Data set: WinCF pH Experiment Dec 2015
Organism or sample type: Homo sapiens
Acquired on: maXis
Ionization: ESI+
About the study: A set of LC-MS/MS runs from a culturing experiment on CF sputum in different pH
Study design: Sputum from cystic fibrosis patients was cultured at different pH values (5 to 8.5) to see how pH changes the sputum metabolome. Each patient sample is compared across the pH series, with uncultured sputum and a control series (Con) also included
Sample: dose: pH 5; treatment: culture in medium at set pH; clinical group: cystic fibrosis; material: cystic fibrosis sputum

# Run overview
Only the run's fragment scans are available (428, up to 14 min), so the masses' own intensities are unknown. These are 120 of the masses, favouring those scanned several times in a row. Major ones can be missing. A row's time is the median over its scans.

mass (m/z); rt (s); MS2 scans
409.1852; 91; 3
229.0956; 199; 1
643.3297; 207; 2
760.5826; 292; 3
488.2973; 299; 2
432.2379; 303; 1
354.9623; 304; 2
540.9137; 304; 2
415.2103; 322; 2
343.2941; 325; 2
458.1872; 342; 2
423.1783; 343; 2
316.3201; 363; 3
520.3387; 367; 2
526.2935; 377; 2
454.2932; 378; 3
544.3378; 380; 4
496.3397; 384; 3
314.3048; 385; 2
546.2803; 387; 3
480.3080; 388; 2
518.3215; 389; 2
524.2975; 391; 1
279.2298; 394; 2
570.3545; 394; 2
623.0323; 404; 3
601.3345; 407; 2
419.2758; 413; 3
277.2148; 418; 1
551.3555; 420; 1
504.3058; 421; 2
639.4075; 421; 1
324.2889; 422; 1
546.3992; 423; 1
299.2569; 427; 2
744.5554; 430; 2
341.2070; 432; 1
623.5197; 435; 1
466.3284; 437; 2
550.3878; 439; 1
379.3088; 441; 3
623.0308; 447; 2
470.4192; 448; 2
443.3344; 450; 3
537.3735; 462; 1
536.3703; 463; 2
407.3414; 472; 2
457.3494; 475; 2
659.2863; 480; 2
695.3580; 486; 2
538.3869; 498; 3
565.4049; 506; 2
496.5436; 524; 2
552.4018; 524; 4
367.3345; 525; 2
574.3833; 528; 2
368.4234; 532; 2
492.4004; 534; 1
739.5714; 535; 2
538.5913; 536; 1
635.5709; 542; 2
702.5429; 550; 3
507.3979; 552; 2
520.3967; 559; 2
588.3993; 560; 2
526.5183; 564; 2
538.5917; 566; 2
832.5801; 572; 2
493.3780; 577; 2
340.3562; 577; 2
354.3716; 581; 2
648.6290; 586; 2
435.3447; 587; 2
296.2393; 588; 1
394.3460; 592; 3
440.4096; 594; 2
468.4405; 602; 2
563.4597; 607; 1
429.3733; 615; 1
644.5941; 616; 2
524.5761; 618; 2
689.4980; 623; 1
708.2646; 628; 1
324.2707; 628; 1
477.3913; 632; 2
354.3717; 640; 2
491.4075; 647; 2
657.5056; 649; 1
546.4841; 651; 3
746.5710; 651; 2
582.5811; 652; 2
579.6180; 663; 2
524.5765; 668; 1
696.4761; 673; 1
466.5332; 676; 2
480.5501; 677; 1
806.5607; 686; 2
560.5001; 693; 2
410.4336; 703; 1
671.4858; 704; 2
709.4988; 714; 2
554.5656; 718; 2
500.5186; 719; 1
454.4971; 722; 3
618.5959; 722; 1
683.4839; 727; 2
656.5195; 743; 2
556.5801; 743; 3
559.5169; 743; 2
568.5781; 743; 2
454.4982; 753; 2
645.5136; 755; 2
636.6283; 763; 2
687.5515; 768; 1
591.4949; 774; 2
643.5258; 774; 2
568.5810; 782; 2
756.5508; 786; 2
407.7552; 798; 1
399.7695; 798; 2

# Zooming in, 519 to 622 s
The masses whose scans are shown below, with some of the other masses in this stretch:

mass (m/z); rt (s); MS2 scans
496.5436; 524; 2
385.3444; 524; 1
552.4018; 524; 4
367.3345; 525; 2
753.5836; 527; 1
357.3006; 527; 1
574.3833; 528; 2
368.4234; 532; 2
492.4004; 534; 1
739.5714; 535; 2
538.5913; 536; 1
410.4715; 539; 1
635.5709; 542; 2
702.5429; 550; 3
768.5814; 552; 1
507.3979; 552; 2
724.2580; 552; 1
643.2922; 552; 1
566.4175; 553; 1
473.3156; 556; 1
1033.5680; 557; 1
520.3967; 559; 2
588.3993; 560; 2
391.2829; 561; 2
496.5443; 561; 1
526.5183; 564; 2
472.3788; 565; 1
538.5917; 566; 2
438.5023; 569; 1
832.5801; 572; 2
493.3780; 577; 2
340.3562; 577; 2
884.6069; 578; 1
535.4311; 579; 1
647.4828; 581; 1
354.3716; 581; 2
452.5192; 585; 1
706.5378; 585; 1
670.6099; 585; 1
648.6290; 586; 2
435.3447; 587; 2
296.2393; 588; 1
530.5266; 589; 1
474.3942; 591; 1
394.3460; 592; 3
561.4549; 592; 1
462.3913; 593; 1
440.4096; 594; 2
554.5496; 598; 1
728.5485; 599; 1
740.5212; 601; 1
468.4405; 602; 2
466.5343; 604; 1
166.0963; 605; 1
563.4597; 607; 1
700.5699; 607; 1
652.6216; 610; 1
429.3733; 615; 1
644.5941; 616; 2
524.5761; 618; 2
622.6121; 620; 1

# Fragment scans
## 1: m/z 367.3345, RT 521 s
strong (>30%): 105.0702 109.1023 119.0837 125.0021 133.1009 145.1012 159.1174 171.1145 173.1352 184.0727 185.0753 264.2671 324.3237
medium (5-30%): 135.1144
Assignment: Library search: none. No formula scored well. By mass alone: 145.1012 C11H13+, 133.1009 C10H13+, 105.0702 C8H9+.

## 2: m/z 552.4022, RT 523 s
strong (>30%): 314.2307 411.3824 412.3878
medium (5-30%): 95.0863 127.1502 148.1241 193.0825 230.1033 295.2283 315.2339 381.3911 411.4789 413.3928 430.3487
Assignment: Ion formula probably C28H59NO7P+. A better scan would help confirm this.

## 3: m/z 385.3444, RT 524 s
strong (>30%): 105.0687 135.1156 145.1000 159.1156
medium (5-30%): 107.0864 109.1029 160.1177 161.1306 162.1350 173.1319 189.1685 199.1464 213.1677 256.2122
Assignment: Composition C27H45O+; not identified further.

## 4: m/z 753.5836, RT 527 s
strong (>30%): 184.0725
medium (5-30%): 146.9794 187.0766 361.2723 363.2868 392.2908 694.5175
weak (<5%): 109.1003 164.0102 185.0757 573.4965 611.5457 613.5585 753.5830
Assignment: A weak lead: SM 38:4;O2, C43H81N2O6P, [M+H]+. (p = 0.64).
Annotated peaks: m/z 753.5830 C43H82N2O6P+ (precursor); m/z 694.5175 C40H73NO6P+ (loss of C3H9N); m/z 363.2868 C23H39O3+; m/z 361.2723 C23H37O3+; m/z 184.0725 C5H15NO4P+; m/z 164.0102 C4H7NO4P+; m/z 109.1003 C8H13+

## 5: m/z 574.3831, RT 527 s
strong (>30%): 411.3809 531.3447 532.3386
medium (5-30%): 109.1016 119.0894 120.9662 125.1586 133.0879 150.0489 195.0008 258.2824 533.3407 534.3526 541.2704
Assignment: Ion formula probably C28H58NNaO7P+. Another ion of the same compound would help confirm this.

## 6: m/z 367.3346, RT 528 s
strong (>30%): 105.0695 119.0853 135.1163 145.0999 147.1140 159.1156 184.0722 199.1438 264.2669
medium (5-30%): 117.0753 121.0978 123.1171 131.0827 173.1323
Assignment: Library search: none. No formula scored well. By mass alone: 173.1323 C13H17+, 159.1156 C12H15+, 135.1163 C10H15+, 123.1171 C9H15+, 119.0853 C9H11+, 105.0695 C8H9+.

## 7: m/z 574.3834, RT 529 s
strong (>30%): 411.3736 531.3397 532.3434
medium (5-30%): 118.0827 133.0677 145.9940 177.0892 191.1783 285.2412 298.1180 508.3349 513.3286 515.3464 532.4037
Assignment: A weak lead: LPE 23:0, C28H58NO7P, [M+Na]+. Another ion of the same compound would help confirm this. (p = 0.57).
Annotated peaks: m/z 531.3397 C26H53NaO7P+ (loss of C2H5N); m/z 513.3286 C26H51NaO6P+ (loss of C2H7NO); m/z 285.2412 C17H33O3+; m/z 191.1783 C14H23+; m/z 177.0892 C11H13O2+

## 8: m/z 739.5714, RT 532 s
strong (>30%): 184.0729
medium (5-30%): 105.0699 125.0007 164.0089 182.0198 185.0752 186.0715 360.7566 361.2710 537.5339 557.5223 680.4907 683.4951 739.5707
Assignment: A weak lead: SM 37:4;O2, C42H79N2O6P, [M+H]+. (p = 0.58).
Annotated peaks: m/z 739.5707 C42H80N2O6P+ (precursor); m/z 361.2710 C23H37O3+; m/z 184.0729 C5H15NO4P+; m/z 182.0198 C4H9NO5P+; m/z 105.0699 C8H9+

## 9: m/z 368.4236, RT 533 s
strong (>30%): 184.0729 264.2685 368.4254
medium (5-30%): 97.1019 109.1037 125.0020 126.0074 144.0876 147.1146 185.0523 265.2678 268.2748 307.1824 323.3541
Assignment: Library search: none. No formula scored well. By mass alone: 97.1019 C7H13+.

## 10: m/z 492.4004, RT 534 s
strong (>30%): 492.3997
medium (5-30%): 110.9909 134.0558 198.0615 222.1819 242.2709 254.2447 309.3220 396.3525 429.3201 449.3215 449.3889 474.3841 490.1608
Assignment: Ion formula probably C28H55NNaO4+. Another ion of the same compound would help confirm this.

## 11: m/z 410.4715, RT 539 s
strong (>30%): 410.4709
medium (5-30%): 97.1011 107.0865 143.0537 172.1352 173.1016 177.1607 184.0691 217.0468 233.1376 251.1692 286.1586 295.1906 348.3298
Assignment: Ion formula probably C28H60N+. A better scan would help confirm this.

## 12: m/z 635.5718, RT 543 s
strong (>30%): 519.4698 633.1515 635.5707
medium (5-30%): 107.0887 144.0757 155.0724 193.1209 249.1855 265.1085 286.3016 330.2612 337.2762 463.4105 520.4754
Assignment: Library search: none. No formula scored well. By mass alone: 144.0757 C5H10N3O2+.

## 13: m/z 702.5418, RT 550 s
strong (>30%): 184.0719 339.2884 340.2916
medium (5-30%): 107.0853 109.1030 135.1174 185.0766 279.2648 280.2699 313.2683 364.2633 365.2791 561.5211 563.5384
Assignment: Composition C39H77NO7P+; not identified further. (p = 0.98).
Annotated peaks: m/z 563.5384 C37H71O3+; m/z 561.5211 C37H69O3+; m/z 365.2791 C19H42O4P+; m/z 364.2633 C25H34NO+; m/z 339.2884 C21H39O3+; m/z 184.0719 C5H15NO4P+; m/z 135.1174 C10H15+; m/z 107.0853 C8H11+

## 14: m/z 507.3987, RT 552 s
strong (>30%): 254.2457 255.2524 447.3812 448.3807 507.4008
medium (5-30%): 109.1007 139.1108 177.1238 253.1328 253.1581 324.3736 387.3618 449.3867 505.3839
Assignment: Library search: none. No formula scored well. Neutral losses: C2H4O2 to 447.3812. By mass alone: 109.1007 C8H13+.

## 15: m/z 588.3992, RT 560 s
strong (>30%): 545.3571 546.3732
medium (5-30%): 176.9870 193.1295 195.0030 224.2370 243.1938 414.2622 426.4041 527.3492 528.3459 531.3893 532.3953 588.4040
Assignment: A weak lead: LPE 24:0, C29H60NO7P, [M+Na]+. A better scan would help confirm this. (p = 0.69).
Annotated peaks: m/z 588.4040 C29H60NNaO7P+ (precursor); m/z 545.3571 C27H55NaO7P+ (loss of C2H5N); m/z 414.2622 C18H41NO7P+; m/z 243.1938 C14H27O3+; m/z 224.2370 C15H30N+; m/z 195.0030 C3H9NaO6P+

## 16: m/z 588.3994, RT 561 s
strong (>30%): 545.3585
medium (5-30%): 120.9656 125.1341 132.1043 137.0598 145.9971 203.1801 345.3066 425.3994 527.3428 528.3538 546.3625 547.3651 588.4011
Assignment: A weak lead: PE 26:1, C31H60NO8P, [M+H-H2O]+. (p = 0.58).
Annotated peaks: m/z 588.4011 C31H59NO7P+ (precursor); m/z 545.3585 C29H54O7P+ (loss of C2H5N); m/z 528.3538 C29H53O6P+•; m/z 425.3994 C27H53O3+; m/z 203.1801 C15H23+; m/z 137.0598 C8H9O2+

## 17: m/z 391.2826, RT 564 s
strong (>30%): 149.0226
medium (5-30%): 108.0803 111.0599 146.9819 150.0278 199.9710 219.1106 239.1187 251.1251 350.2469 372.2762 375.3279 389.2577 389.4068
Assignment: Likely formula C24H38O4 ([M+H]+, ion C24H39O4+). (p = 0.75). Likely class: Benzene and substituted derivatives.
Candidates for C24H38O4 [M+H]+, with the chance of each: Dioctyl Phthalate, CCCCCCCCOC(=O)c1ccccc1C(=O)OCCCCCCCC (7%); Di-n-2-propylpentylphthalate, CCCC(CCC)COC(=O)c1ccccc1C(=O)OCC(CCC)CCC (7%); Diisooctyl phthalate, CC(C)CCCCCOC(=O)c1ccccc1C(=O)OCCCCCC(C)C (4%); none of these (82%)
Annotated peaks: m/z 251.1251 C14H19O4+; m/z 149.0226 C8H5O3+

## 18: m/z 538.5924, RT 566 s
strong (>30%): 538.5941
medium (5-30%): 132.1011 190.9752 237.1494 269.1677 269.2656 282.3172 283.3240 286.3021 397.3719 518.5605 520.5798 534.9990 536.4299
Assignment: Ion formula probably C36H76NO+. A better scan would help confirm this.

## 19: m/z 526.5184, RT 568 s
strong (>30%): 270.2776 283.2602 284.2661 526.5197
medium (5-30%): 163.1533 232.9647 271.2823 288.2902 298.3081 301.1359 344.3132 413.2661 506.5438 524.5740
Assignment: Ion formula probably C33H68NO3+. (p = 0.55).
Annotated peaks: m/z 526.5197 C33H68NO3+ (precursor); m/z 344.3132 C20H42NO3+; m/z 298.3081 C19H40NO+; m/z 288.2902 C17H38NO2+; m/z 283.2602 C18H35O2+; m/z 270.2776 C17H36NO+

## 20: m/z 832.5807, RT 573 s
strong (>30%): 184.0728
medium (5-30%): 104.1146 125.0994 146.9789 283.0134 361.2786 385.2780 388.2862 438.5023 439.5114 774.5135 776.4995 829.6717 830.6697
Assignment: Likely the lipid PC 40:7 (C48H82NO8P, [M+H]+). (p = 0.75).
Annotated peaks: m/z 438.5023 C30H64N+; m/z 283.0134 C15H8O4P+; m/z 184.0728 C5H15NO4P+

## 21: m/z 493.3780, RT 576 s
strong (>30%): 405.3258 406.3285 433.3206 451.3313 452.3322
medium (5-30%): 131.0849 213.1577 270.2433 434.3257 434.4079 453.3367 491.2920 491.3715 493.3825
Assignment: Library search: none. Ranked ion formulas (unconfirmed): C32H49N2O2+, score 0.08. Neutral losses: C3H6 to 451.3313. By mass alone: 131.0849 C10H11+.

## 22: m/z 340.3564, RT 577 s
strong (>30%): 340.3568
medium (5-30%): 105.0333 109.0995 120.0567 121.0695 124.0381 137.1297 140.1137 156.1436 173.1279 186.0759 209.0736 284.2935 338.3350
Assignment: Ion formula probably C22H46NO+. A better scan would help confirm this.

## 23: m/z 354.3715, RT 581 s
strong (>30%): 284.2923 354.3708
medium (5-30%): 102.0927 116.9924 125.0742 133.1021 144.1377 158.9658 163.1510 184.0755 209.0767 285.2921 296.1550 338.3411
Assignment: Likely formula C23H47NO ([M+H]+, ion C23H48NO+).

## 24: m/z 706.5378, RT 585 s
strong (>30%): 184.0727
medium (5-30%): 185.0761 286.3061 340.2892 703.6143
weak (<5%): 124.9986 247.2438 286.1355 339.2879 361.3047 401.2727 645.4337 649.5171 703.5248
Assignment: Level 3: PC 30:0 | C38H76NO8P | [M+H]+. Sum composition; the individual chains are not resolved.
Annotated peaks: m/z 649.5171 C36H74O7P+ (loss of C2H3NO); m/z 184.0727 C5H15NO4P+

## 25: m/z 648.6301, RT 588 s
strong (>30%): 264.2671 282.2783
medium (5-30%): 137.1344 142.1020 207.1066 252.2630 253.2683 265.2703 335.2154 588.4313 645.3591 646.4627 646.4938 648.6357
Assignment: A weak lead: Cer 42:2;O2, C42H81NO3, [M+H]+. A better scan would help confirm this. (p = 0.64).
Annotated peaks: m/z 282.2783 C18H36NO+; m/z 264.2671 C18H34N+

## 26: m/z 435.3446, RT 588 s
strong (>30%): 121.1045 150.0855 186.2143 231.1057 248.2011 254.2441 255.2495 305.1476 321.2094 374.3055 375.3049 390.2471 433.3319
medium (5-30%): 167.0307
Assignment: Ion formula probably C27H47O4+. Some main peaks are unassigned, so the spectrum may be mixed.

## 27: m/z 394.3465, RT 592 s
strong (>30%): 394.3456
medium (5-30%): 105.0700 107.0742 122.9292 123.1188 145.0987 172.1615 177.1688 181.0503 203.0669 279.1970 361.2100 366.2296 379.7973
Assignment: Ion formula probably C28H44N+. A better scan would help confirm this.

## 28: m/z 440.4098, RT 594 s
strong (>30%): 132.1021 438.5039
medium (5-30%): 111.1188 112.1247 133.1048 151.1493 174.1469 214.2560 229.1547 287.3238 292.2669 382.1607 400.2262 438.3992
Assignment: Ion formula probably C27H54NO3+. A better scan would help confirm this. Some main peaks are unassigned, so the spectrum may be mixed.

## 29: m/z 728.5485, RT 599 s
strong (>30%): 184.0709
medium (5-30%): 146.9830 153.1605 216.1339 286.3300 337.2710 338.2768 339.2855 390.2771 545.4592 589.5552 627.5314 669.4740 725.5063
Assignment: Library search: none. No formula scored well. Neutral losses: C3H9N to 669.4740.

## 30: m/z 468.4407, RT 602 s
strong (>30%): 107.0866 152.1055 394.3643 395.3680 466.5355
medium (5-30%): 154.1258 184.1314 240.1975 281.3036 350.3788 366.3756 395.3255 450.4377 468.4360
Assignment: Ion formula probably C29H58NO3+. A better scan would help confirm this.

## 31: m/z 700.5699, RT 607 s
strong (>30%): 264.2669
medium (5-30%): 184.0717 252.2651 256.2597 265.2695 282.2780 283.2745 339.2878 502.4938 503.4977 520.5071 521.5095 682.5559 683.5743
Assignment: [M+H]+ of HexCer 18:1;O2/16:0, C40H77NO8 (rule-based lipid annotation).
Annotated peaks: m/z 682.5559 C40H76NO7+ (loss of H2O); m/z 520.5071 C34H66NO2+; m/z 502.4938 C34H64NO+; m/z 339.2878 C21H39O3+; m/z 282.2780 C18H36NO+; m/z 264.2669 C18H34N+

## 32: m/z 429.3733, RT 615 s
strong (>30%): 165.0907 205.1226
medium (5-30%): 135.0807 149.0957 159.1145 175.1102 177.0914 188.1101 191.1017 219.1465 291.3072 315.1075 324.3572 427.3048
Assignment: Composition C29H49O2+; not identified further. A better scan would help confirm this.

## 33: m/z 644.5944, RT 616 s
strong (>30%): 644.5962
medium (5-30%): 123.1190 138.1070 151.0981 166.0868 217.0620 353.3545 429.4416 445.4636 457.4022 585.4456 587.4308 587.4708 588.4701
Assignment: Ion formula probably C40H79NNaO3+. Another ion of the same compound would help confirm this.

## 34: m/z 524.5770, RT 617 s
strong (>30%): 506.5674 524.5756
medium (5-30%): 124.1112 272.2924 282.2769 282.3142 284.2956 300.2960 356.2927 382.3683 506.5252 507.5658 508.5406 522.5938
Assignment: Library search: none. No formula scored well. Neutral losses: H2O to 506.5674. By mass alone: 124.1112 C8H14N+.

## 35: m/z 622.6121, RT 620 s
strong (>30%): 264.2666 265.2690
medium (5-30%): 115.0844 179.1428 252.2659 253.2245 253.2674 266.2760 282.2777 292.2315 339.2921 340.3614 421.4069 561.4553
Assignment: The fragments point to ceramide: Cer 18:1;O2/22:0, C40H79NO3, [M+H]+.
Annotated peaks: m/z 282.2777 C18H36NO+; m/z 264.2666 C18H34N+; m/z 252.2659 C17H34N+; m/z 179.1428 C12H19O+

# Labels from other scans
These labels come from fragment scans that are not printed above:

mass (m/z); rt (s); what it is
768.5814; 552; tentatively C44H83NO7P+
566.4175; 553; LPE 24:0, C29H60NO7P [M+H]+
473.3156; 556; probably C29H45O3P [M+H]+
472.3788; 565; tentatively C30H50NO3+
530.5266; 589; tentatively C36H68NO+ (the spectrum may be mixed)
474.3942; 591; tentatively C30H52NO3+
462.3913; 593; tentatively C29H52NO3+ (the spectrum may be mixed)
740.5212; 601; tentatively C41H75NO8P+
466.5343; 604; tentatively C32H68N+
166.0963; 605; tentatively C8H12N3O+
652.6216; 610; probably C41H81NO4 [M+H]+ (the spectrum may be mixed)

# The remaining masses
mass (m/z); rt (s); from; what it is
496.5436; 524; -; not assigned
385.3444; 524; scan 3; probably C27H45O+
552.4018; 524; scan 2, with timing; probably [M+H]+ of the molecule that gives 574.3833 (tentatively LPE 23:0)
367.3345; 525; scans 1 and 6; not assigned
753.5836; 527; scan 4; tentatively SM 38:4;O2, C43H81N2O6P [M+H]+
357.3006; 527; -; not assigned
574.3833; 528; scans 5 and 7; tentatively LPE 23:0, C28H58NO7P [M+Na]+
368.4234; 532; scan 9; not assigned
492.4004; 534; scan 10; tentatively C28H55NNaO4+
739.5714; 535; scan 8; tentatively SM 37:4;O2, C42H79N2O6P [M+H]+
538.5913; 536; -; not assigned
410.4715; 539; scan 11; tentatively C28H60N+
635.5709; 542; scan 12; not assigned
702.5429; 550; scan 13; C39H77NO7P+
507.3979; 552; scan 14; not assigned
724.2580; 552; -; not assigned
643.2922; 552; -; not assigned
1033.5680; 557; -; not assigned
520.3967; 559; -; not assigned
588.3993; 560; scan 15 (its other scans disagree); tentatively LPE 24:0, C29H60NO7P [M+Na]+
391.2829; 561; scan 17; probably C24H38O4 [M+H]+
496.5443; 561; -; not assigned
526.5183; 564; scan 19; tentatively C33H68NO3+
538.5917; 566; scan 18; tentatively C36H76NO+
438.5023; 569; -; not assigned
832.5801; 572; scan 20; likely PC 40:7, C48H82NO8P [M+H]+
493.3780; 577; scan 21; not assigned
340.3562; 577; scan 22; tentatively C22H46NO+
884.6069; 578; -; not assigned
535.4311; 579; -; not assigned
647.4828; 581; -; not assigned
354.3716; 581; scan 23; probably C23H47NO [M+H]+
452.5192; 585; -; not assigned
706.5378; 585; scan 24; PC 30:0, C38H76NO8P [M+H]+
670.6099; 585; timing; probably [M+Na]+ of the molecule that gives 648.6290 (tentatively Cer 42:2;O2)
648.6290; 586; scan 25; tentatively Cer 42:2;O2, C42H81NO3 [M+H]+
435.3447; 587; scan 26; tentatively C27H47O4+ (the spectrum may be mixed)
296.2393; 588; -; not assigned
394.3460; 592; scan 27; tentatively C28H44N+
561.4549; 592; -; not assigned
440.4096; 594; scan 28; tentatively C27H54NO3+ (the spectrum may be mixed)
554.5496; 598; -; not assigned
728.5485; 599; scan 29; not assigned
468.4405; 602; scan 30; tentatively C29H58NO3+
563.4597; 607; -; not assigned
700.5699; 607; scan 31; HexCer 18:1;O2/16:0, C40H77NO8 [M+H]+
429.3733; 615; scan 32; probably C29H49O2+
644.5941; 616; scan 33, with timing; probably [M+Na]+ of the molecule that gives 622.6121 (Cer 18:1;O2/22:0)
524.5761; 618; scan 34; not assigned
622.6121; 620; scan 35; Cer 18:1;O2/22:0, C40H79NO3 [M+H]+

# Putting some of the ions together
- At 528 s, 2 masses probably come from one molecule, tentatively LPE 23:0 (C28H58NO7P): 574.3833 [M+Na]+ and 552.4018 [M+H]+.
- At 586 s, 2 masses probably come from one molecule, tentatively Cer 42:2;O2 (C42H81NO3): 648.6290 [M+H]+ and 670.6099 [M+Na]+.
- At 620 s, 2 masses probably come from one molecule, Cer 18:1;O2/22:0 (C40H79NO3): 622.6121 [M+H]+ and 644.5941 [M+Na]+.